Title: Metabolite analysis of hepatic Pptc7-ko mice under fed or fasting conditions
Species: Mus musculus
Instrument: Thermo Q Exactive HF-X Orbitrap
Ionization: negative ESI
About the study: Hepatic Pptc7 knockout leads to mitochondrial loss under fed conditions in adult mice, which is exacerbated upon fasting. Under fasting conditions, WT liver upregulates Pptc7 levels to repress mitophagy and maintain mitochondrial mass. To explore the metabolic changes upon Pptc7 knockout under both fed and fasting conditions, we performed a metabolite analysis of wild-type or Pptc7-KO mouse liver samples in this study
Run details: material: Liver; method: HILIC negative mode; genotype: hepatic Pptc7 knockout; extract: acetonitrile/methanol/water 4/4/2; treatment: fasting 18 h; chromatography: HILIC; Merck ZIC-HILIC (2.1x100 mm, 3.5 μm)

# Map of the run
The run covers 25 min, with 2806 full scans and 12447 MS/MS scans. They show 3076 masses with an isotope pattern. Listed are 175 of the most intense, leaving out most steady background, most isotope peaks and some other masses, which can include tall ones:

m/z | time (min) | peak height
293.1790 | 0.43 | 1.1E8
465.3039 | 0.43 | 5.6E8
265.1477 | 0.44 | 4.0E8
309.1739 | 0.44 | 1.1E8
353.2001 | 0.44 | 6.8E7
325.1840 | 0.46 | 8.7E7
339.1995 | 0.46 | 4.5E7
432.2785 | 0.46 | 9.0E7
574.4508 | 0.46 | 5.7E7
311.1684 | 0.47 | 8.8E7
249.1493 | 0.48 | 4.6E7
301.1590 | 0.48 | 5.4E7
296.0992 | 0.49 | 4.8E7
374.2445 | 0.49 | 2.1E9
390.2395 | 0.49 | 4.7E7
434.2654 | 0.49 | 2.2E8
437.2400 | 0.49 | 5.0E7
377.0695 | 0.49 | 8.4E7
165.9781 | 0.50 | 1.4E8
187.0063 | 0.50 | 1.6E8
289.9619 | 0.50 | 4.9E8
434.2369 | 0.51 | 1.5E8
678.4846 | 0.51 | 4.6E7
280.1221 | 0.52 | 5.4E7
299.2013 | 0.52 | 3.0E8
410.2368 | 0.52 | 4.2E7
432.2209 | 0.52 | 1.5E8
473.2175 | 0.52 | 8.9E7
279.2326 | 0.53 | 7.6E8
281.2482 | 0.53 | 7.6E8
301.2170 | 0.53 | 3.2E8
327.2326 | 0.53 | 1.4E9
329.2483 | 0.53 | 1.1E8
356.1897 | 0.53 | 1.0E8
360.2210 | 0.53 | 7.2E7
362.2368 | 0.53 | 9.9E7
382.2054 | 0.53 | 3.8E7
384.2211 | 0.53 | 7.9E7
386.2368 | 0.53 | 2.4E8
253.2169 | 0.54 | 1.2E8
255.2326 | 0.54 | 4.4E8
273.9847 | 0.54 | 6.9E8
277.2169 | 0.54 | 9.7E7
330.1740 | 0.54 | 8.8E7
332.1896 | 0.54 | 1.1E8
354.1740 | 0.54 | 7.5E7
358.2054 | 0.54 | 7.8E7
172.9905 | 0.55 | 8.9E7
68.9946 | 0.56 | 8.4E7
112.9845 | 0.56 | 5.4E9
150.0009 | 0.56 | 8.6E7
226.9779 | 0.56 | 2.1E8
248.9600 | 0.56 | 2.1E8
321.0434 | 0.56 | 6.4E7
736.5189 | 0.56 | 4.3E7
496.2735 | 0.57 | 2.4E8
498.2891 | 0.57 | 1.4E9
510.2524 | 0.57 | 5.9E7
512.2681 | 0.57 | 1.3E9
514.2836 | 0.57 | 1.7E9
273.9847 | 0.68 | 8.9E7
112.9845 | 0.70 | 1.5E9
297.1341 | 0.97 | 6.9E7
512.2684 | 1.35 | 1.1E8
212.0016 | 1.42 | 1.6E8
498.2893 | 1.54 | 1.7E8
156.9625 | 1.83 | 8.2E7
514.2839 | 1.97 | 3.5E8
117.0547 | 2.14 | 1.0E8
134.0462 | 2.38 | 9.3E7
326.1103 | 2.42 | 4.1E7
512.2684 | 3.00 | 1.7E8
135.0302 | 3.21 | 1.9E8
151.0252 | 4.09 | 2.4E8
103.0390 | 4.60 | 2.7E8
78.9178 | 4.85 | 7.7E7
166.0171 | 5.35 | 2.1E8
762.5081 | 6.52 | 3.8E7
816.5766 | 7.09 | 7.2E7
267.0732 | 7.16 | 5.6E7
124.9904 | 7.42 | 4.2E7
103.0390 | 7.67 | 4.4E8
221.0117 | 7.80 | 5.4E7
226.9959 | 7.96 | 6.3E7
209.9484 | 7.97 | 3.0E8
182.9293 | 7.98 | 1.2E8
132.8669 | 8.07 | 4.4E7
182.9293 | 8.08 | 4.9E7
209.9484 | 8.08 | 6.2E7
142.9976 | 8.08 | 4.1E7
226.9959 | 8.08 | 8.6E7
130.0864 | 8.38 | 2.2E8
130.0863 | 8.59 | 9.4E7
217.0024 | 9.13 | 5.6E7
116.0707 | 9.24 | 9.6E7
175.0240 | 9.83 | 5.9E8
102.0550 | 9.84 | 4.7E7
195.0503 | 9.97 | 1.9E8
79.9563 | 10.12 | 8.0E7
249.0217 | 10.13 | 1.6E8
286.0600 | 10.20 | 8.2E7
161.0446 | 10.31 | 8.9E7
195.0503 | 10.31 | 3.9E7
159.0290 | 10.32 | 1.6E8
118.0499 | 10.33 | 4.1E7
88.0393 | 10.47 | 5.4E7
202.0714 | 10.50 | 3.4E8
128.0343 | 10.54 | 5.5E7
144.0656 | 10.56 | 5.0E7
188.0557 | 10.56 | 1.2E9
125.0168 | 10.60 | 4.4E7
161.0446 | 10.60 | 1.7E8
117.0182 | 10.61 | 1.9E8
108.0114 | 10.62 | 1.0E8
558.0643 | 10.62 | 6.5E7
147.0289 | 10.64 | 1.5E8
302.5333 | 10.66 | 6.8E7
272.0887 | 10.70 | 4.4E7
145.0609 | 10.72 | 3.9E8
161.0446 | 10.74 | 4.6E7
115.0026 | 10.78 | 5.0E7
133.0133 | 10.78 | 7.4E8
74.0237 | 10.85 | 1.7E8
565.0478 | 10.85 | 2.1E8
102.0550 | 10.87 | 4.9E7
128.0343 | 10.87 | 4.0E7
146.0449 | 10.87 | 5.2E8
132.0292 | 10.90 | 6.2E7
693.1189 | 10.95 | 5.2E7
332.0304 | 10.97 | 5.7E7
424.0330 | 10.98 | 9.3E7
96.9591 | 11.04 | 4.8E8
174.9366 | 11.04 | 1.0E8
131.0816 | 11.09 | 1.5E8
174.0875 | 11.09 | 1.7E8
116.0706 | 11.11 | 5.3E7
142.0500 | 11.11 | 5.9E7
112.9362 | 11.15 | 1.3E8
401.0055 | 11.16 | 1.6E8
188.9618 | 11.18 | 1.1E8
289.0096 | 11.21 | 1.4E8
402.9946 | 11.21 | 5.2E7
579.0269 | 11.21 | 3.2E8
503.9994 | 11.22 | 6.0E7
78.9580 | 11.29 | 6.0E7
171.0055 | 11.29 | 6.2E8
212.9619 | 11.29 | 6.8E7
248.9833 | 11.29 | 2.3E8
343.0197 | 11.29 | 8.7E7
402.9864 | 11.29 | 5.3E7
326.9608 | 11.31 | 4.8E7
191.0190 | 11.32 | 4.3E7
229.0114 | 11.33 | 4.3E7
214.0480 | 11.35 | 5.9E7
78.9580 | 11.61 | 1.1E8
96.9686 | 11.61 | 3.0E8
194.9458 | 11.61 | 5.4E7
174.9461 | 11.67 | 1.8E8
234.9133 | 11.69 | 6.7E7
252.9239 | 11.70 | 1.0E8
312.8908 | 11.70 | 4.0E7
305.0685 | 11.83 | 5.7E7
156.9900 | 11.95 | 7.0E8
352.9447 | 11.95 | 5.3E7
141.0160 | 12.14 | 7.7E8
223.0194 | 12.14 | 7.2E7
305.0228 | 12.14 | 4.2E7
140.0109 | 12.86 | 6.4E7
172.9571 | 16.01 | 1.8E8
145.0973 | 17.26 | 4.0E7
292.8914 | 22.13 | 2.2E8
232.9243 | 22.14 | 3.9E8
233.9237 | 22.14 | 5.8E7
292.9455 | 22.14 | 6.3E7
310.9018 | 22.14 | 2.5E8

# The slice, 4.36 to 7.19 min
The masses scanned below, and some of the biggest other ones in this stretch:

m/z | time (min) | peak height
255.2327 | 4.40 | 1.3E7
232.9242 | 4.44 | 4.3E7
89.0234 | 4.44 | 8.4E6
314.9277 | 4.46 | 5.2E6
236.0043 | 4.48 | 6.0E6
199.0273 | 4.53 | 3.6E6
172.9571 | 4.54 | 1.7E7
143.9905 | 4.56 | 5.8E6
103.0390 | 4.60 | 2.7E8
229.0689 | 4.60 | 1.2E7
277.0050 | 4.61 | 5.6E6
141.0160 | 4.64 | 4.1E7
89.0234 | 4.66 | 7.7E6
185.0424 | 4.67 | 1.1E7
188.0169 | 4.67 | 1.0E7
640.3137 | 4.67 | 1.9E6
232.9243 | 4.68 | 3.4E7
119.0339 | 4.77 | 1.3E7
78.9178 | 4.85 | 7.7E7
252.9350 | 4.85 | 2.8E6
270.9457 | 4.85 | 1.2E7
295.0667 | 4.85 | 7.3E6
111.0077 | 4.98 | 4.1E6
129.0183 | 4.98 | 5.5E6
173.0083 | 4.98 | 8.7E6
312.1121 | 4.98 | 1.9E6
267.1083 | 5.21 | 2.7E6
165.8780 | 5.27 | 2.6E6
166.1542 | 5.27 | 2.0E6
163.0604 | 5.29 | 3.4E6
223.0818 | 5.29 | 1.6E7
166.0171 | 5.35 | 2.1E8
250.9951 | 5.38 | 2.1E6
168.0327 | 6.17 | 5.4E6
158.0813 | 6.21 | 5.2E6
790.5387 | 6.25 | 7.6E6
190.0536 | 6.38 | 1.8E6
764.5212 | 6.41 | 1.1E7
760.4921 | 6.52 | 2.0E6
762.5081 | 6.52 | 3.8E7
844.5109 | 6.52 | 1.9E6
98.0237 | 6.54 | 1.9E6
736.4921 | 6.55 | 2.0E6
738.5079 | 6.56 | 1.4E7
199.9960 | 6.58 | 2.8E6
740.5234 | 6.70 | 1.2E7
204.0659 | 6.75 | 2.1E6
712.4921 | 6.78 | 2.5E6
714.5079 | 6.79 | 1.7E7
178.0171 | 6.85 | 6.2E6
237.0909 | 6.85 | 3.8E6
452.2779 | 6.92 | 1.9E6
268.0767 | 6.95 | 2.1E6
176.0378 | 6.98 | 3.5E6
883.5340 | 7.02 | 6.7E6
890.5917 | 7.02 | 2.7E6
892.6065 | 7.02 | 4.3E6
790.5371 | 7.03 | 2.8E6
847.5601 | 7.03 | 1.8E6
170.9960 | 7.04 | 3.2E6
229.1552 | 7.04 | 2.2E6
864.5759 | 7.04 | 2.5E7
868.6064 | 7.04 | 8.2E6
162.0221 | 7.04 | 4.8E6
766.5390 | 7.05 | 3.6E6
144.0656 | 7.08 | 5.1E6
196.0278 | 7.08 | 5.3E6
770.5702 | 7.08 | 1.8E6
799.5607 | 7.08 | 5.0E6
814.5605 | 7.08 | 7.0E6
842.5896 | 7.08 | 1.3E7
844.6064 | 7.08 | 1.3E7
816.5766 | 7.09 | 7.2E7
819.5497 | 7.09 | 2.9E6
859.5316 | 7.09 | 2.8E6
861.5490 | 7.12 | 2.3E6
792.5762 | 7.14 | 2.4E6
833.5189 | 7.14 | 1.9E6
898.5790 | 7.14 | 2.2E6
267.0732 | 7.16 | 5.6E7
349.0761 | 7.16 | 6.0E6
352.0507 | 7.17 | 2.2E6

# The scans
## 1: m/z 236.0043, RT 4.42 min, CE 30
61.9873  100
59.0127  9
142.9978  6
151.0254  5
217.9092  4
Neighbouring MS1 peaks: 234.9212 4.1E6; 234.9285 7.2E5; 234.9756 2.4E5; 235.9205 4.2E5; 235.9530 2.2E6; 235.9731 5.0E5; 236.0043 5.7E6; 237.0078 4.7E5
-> Formula candidates: C6H6NO9-, score 0.65; C7H10NO4S2-, score 0.29. If C6H6NO9-: assigned product ions: 142.9978 C5H3O5-, 59.0127 C2H3O2-.

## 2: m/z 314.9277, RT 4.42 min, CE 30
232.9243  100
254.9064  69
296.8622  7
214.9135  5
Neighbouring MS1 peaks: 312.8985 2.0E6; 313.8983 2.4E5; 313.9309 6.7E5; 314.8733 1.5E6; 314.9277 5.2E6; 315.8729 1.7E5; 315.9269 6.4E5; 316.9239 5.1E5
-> Likely inorganic or metal-containing ion. Estimated probability 0.80.

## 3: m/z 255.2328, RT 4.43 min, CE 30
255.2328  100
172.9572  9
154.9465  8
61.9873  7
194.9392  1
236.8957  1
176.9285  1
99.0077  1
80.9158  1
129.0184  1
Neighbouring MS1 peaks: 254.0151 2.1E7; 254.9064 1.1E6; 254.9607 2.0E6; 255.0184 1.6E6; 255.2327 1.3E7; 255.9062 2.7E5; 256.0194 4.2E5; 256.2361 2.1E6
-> Ion formula probably C16H31O2-. This scan alone may not settle the call.

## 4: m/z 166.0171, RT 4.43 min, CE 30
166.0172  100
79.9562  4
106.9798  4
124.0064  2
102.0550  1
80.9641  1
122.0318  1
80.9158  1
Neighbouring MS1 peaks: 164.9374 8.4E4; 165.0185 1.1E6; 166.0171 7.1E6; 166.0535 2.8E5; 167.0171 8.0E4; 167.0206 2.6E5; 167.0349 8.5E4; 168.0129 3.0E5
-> [M-H]- of C4H9NO4S, probably N-Acetyltaurine, CC(=O)NCCS(=O)(=O)O. Estimated probability 0.75.
Candidates for C4H9NO4S [M-H]-, with the chance of each:
- 0.75 N-Acetyltaurine, CC(=O)NCCS(=O)(=O)O
- 0.25 none of these
Peaks:
- 166.0172: C4H8NO4S- (precursor)
- 124.0064: C2H6NO3S- taurine
- 106.9798: C2H3O3S- loss of C2H5NO
- 102.0550: C4H8NO2- loss of O2S
- 80.9641: HO3S- loss of C4H7NO

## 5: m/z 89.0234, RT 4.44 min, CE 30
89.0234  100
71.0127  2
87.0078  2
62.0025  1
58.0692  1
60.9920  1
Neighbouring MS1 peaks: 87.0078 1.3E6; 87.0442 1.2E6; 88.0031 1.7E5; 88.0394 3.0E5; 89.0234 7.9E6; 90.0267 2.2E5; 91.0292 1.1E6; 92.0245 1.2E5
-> Likely formula C3H6O3 ([M-H]-, ion C3H5O3-).

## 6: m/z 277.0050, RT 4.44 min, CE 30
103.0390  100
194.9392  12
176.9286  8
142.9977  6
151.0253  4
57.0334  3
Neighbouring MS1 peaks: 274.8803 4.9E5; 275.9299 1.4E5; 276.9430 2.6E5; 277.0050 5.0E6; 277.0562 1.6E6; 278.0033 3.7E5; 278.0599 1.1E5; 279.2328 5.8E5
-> Formula candidates: C9H10ClN2O4S-, score 0.42; C6H13O8S2-, score 0.21.

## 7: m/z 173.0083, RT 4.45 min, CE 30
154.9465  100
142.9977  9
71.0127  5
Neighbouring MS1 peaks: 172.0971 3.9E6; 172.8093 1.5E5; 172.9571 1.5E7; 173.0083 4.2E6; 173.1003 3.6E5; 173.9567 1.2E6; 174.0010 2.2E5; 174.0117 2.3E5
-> Ion formula C6H5O6-; adduct and structure open. This scan alone may not settle the call. Much of the strong signal is not assigned to this ion. The spectrum may be mixed.

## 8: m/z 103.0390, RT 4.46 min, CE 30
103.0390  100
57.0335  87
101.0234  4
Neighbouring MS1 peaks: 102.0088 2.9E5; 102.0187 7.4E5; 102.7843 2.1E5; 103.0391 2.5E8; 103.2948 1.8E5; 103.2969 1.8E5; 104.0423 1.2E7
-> Mass differences fit CH2O2 to 57.0335.

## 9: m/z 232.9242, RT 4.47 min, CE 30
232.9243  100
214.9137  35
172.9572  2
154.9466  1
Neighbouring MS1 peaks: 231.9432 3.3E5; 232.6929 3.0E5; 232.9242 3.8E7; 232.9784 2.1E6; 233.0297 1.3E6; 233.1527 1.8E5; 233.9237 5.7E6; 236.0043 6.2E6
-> Likely inorganic or metal-containing ion. Estimated probability 0.80.

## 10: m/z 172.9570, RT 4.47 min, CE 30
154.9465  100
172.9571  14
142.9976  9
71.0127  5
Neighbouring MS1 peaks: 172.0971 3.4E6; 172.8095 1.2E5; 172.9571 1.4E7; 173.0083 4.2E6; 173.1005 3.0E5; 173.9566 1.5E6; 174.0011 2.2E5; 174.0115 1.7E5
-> Likely inorganic or metal-containing ion. Estimated probability 0.80.

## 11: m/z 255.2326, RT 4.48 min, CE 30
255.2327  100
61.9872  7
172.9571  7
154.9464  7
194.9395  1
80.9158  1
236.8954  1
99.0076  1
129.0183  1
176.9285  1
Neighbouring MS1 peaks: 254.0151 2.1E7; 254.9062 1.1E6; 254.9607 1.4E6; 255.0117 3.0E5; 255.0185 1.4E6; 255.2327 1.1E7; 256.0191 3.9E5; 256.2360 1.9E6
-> Ion formula probably C16H31O2-. This scan alone may not settle the call.

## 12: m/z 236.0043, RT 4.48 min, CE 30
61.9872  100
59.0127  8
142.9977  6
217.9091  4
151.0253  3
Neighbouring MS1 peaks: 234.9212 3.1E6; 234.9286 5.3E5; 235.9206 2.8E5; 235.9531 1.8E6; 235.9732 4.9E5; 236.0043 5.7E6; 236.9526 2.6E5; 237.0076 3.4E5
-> Formula candidates: C6H6NO9-, score 0.73; C7H10NO4S2-, score 0.26. If C6H6NO9-: fragments: 142.9977 C5H3O5-, 59.0127 C2H3O2-.

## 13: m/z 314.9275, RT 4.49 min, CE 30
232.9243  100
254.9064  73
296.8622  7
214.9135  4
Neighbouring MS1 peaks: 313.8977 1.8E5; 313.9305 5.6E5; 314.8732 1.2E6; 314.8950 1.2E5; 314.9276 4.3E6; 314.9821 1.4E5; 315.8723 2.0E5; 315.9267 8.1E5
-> Likely inorganic or metal-containing ion. Estimated probability 0.80.

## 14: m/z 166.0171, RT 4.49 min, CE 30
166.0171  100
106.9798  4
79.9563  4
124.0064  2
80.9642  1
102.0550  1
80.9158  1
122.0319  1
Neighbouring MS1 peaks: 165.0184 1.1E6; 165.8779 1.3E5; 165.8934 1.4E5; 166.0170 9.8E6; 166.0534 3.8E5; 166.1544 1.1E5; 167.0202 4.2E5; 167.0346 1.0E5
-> [M-H]- of C4H9NO4S, probably N-Acetyltaurine, CC(=O)NCCS(=O)(=O)O. Estimated probability 0.75. Class: Organic sulfonic acids and derivatives.
Candidates for C4H9NO4S [M-H]-, with the chance of each:
- 0.75 N-Acetyltaurine, CC(=O)NCCS(=O)(=O)O
- 0.25 none of these
Peaks:
- 166.0171: C4H8NO4S- (precursor)
- 124.0064: C2H6NO3S- taurine
- 106.9798: C2H3O3S- loss of C2H5NO
- 102.0550: C4H8NO2- loss of O2S
- 80.9642: HO3S- loss of C4H7NO

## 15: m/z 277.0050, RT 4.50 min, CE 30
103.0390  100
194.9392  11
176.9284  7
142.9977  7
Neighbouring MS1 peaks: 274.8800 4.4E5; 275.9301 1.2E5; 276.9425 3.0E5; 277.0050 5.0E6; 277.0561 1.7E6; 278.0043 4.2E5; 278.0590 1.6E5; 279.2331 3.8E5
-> Formula candidates: C9H10ClN2O4S-, score 0.42; C6H13O8S2-, score 0.24.

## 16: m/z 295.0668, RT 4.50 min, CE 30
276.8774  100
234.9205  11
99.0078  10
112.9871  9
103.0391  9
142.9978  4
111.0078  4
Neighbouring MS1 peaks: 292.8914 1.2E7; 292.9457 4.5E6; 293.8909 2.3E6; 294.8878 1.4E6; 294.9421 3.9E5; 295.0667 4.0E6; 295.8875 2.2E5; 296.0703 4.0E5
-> Ion formula probably C10H15O10-. Another ion of the same compound would help confirm this. Much of the strong signal is not assigned to this ion.

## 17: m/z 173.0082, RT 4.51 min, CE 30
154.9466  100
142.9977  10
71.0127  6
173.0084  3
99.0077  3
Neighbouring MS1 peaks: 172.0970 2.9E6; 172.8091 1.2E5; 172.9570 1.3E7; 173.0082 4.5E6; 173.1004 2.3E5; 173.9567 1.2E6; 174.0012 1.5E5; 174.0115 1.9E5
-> Ion formula C6H5O6-; adduct and structure open. This scan alone may not settle the call. Much of the strong signal is not assigned to this ion. The spectrum may be mixed.

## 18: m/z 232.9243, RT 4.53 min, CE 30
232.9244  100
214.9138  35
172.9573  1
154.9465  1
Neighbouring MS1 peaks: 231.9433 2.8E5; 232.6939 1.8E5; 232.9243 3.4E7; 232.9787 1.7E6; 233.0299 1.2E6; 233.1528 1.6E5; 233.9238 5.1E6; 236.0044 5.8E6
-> Likely inorganic or metal-containing ion. Estimated probability 0.80.

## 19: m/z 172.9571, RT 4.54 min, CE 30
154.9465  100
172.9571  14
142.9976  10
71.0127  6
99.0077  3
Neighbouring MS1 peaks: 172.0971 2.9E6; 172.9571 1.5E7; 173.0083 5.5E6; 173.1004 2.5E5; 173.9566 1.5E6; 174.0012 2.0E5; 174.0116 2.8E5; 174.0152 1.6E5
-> Likely inorganic or metal-containing ion. Estimated probability 0.80.

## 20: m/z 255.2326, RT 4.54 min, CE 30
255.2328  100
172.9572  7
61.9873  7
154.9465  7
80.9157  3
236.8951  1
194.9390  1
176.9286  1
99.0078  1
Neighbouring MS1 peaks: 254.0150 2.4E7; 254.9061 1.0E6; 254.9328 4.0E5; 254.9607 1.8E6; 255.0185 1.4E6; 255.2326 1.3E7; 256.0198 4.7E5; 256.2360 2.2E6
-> Ion formula probably C16H31O2-. This scan alone may not settle the call.

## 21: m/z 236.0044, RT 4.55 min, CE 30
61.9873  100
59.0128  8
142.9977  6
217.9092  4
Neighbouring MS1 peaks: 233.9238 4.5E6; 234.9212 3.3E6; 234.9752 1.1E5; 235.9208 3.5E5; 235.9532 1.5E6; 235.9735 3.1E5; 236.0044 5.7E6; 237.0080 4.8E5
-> Formula candidates: C6H6NO9-, score 0.70; C7H10NO4S2-, score 0.29. If C6H6NO9-: assigned ions: 142.9977 C5H3O5-, 59.0128 C2H3O2-.

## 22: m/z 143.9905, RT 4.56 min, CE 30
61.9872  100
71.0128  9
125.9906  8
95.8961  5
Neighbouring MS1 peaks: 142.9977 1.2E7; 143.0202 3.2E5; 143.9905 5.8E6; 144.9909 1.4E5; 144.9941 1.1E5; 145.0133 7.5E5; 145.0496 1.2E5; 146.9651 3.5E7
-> Likely inorganic or metal-containing ion. Estimated probability 0.65.

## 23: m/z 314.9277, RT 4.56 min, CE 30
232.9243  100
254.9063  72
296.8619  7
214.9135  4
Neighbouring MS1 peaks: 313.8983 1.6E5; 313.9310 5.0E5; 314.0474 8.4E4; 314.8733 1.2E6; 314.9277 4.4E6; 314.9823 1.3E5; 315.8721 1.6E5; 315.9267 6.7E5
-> Likely inorganic or metal-containing ion. Estimated probability 0.80.

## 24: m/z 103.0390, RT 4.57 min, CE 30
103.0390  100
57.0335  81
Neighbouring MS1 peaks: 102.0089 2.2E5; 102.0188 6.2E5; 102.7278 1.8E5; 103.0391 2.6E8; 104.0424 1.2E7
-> Mass differences fit CH2O2 to 57.0335.

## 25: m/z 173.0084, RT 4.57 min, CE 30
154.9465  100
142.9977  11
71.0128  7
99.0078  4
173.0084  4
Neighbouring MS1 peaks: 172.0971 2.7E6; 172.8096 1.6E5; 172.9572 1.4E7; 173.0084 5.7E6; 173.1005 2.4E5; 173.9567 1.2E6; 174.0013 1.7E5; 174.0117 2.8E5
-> Ion formula C6H5O6-; adduct and structure open. This scan alone may not settle the call. Much of the strong signal is not assigned to this ion. The spectrum may be mixed.

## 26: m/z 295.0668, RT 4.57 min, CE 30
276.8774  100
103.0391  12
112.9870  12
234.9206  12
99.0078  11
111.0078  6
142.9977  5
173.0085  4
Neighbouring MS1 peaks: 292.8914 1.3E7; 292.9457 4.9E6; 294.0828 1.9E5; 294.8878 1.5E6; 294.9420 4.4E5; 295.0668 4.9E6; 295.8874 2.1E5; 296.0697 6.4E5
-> Ion formula probably C10H15O10-. Another ion of the same compound would help confirm this. Much of the strong signal is not assigned to this ion.

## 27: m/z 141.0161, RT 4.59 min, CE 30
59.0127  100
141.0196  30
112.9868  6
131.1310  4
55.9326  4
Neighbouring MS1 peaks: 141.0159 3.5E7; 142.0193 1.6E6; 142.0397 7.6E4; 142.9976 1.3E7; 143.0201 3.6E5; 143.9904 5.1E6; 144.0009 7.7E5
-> Ion formula probably C4H6NaO4-. Another ion of the same compound would help confirm this. Estimated probability 0.60.
Peaks:
- 59.0127: C2H3O2- loss of C2H3NaO2

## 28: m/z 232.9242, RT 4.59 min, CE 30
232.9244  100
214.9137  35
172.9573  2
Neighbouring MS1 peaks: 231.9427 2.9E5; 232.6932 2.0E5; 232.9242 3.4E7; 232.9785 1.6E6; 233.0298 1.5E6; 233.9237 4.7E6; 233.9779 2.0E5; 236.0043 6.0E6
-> Likely inorganic or metal-containing ion. Estimated probability 0.80.

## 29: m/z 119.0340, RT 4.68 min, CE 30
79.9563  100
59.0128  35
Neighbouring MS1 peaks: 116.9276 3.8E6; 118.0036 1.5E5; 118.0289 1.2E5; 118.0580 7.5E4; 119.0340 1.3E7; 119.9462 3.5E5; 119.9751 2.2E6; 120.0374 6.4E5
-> Ion formula probably C4H7O4-. This scan alone may not settle the call.

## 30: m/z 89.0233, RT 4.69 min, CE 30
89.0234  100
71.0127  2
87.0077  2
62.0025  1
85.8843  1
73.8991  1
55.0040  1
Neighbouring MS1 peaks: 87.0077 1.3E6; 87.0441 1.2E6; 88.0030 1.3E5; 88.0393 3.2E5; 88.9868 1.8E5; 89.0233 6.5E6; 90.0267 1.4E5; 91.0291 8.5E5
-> Likely formula C3H6O3 ([M-H]-, ion C3H5O3-).

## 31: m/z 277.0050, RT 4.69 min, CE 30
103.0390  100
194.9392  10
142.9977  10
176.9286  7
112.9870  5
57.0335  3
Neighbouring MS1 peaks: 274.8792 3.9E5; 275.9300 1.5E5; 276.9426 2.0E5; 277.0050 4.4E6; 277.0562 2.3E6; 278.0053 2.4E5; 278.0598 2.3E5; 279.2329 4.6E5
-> Formula candidates: C9H10ClN2O4S-, score 0.42; C6H13O8S2-, score 0.26.

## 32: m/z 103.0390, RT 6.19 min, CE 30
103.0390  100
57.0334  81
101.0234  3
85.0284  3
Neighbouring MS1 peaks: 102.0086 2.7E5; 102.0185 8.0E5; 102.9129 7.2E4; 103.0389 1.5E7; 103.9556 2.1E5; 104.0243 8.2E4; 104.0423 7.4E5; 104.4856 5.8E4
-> Ion formula C4H7O3-; adduct and structure open. Estimated probability 1.00.
Peaks:
- 103.0390: C4H7O3- (precursor)
- 57.0334: C3H5O- loss of CH2O2

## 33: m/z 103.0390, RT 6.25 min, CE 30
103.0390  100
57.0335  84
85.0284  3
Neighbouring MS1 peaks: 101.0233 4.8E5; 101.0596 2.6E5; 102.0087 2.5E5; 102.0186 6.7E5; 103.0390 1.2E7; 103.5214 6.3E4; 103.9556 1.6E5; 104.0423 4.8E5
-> Ion formula C4H7O3-; adduct and structure open. Estimated probability 1.00.
Peaks:
- 103.0390: C4H7O3- (precursor)
- 57.0335: C3H5O- loss of CH2O2

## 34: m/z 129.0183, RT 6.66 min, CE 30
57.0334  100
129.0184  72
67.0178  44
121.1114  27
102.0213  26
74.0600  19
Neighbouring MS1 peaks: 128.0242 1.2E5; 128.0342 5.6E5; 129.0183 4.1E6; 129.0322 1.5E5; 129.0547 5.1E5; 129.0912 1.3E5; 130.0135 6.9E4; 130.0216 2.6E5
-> Ion formula C5H5O4-; adduct and structure open. May be an in-source fragment. Estimated probability 0.92.
Peaks:
- 129.0184: C5H5O4- (precursor)
- 67.0178: C4H3O- loss of CH2O3
- 57.0334: C3H5O- loss of C2O3

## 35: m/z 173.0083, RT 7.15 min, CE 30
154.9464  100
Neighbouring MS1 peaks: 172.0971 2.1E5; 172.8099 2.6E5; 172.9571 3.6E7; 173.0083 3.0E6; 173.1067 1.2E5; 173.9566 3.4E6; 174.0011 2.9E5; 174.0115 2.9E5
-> Ion formula C6H5O6-; adduct and structure open. This scan alone may not settle the call. Much of the strong signal is not assigned to this ion. The spectrum may be mixed.

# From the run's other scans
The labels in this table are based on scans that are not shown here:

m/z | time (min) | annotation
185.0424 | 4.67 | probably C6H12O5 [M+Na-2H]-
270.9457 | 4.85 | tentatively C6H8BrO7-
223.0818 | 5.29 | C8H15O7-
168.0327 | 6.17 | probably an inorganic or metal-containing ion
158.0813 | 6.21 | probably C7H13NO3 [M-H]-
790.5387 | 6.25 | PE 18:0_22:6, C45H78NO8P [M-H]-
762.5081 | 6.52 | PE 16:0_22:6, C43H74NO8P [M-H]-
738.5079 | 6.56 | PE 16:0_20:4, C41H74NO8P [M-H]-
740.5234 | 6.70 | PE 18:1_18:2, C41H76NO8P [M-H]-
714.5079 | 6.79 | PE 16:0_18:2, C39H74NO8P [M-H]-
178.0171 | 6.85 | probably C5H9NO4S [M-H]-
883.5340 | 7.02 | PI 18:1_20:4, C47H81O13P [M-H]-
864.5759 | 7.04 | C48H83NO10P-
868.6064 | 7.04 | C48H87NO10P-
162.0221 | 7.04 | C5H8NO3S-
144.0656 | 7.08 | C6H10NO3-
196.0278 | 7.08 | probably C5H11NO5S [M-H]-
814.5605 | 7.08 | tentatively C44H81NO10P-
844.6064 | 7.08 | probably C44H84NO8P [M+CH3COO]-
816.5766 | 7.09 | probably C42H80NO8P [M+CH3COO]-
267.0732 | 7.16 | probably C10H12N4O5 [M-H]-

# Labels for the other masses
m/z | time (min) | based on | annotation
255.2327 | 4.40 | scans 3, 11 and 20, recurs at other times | tentatively C16H31O2- (perhaps background, or a peak's tail)
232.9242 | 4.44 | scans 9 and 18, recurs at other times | probably an inorganic or metal-containing ion (perhaps background, or a peak's tail)
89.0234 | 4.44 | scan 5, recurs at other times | probably C3H6O3 [M-H]- (perhaps background, or a peak's tail)
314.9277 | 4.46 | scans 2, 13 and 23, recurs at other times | probably an inorganic or metal-containing ion (perhaps background, or a peak's tail)
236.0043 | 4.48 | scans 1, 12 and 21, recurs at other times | not assigned (perhaps background, or a peak's tail)
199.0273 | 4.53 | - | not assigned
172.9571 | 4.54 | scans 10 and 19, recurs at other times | probably an inorganic or metal-containing ion (perhaps background, or a peak's tail)
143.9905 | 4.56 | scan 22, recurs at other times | probably an inorganic or metal-containing ion (perhaps background, or a peak's tail)
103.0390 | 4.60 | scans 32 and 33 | C4H7O3-
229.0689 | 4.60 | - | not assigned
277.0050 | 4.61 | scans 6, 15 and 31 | not assigned
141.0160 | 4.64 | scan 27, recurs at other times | tentatively C4H6NaO4- (perhaps background, or a peak's tail)
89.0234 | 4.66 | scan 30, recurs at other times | probably C3H6O3 [M-H]- (perhaps background, or a peak's tail)
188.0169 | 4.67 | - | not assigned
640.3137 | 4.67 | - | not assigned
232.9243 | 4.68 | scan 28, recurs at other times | probably an inorganic or metal-containing ion (perhaps background, or a peak's tail)
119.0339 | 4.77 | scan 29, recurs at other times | tentatively C4H7O4- (perhaps background, or a peak's tail)
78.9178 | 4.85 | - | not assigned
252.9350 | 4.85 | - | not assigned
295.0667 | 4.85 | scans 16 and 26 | tentatively C10H15O10- (the spectrum may be mixed)
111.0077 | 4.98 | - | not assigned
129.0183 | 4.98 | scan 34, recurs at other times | C5H5O4- (perhaps background, or a peak's tail)
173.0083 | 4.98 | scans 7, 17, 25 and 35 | probably C6H5O6- (the spectrum may be mixed)
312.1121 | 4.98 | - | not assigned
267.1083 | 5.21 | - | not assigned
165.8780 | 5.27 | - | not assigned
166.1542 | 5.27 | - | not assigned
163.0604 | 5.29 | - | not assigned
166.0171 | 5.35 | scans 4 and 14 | likely N-Acetyltaurine, C4H9NO4S [M-H]-
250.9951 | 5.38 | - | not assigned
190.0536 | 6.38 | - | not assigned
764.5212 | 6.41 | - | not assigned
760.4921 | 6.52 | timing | probably [M+Na-2H]- of the molecule that gives 738.5079 (PE 16:0_20:4)
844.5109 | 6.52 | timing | probably [M-H+CH3COONa]- of the molecule that gives 762.5081 (PE 16:0_22:6)
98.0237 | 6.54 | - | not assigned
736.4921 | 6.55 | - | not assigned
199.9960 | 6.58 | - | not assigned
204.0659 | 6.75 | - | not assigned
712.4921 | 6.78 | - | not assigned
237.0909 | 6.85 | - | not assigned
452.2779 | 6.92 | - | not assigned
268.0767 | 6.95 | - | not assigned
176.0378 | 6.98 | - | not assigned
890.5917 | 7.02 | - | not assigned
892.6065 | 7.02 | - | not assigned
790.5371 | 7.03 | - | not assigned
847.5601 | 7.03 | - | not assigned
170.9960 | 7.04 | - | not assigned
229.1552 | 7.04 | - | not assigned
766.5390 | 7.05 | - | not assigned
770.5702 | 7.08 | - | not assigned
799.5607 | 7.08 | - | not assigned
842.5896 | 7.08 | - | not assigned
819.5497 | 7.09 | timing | probably [M+NO3]- of the molecule that gives 816.5766 (C42H80NO8P)
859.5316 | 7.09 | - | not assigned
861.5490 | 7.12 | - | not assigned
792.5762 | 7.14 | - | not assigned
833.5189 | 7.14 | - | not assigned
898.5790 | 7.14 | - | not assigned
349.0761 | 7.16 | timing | probably [M-H+CH3COONa]- of the molecule that gives 267.0732 (C10H12N4O5)
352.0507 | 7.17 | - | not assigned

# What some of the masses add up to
- At 6.52 min, 2 masses probably come from one molecule, PE 16:0_22:6 (C43H74NO8P): 762.5081 [M-H]- and 844.5109 [M-H+CH3COONa]-.
- At 6.56 min, 2 masses probably come from one molecule, PE 16:0_20:4 (C41H74NO8P): 738.5079 [M-H]- and 760.4921 [M+Na-2H]-.
- At 7.09 min, 2 masses probably come from one molecule, C42H80NO8P: 816.5766 [M+CH3COO]- and 819.5497 [M+NO3]-.
- At 7.16 min, 2 masses probably come from one molecule, C10H12N4O5: 267.0732 [M-H]- and 349.0761 [M-H+CH3COONa]-.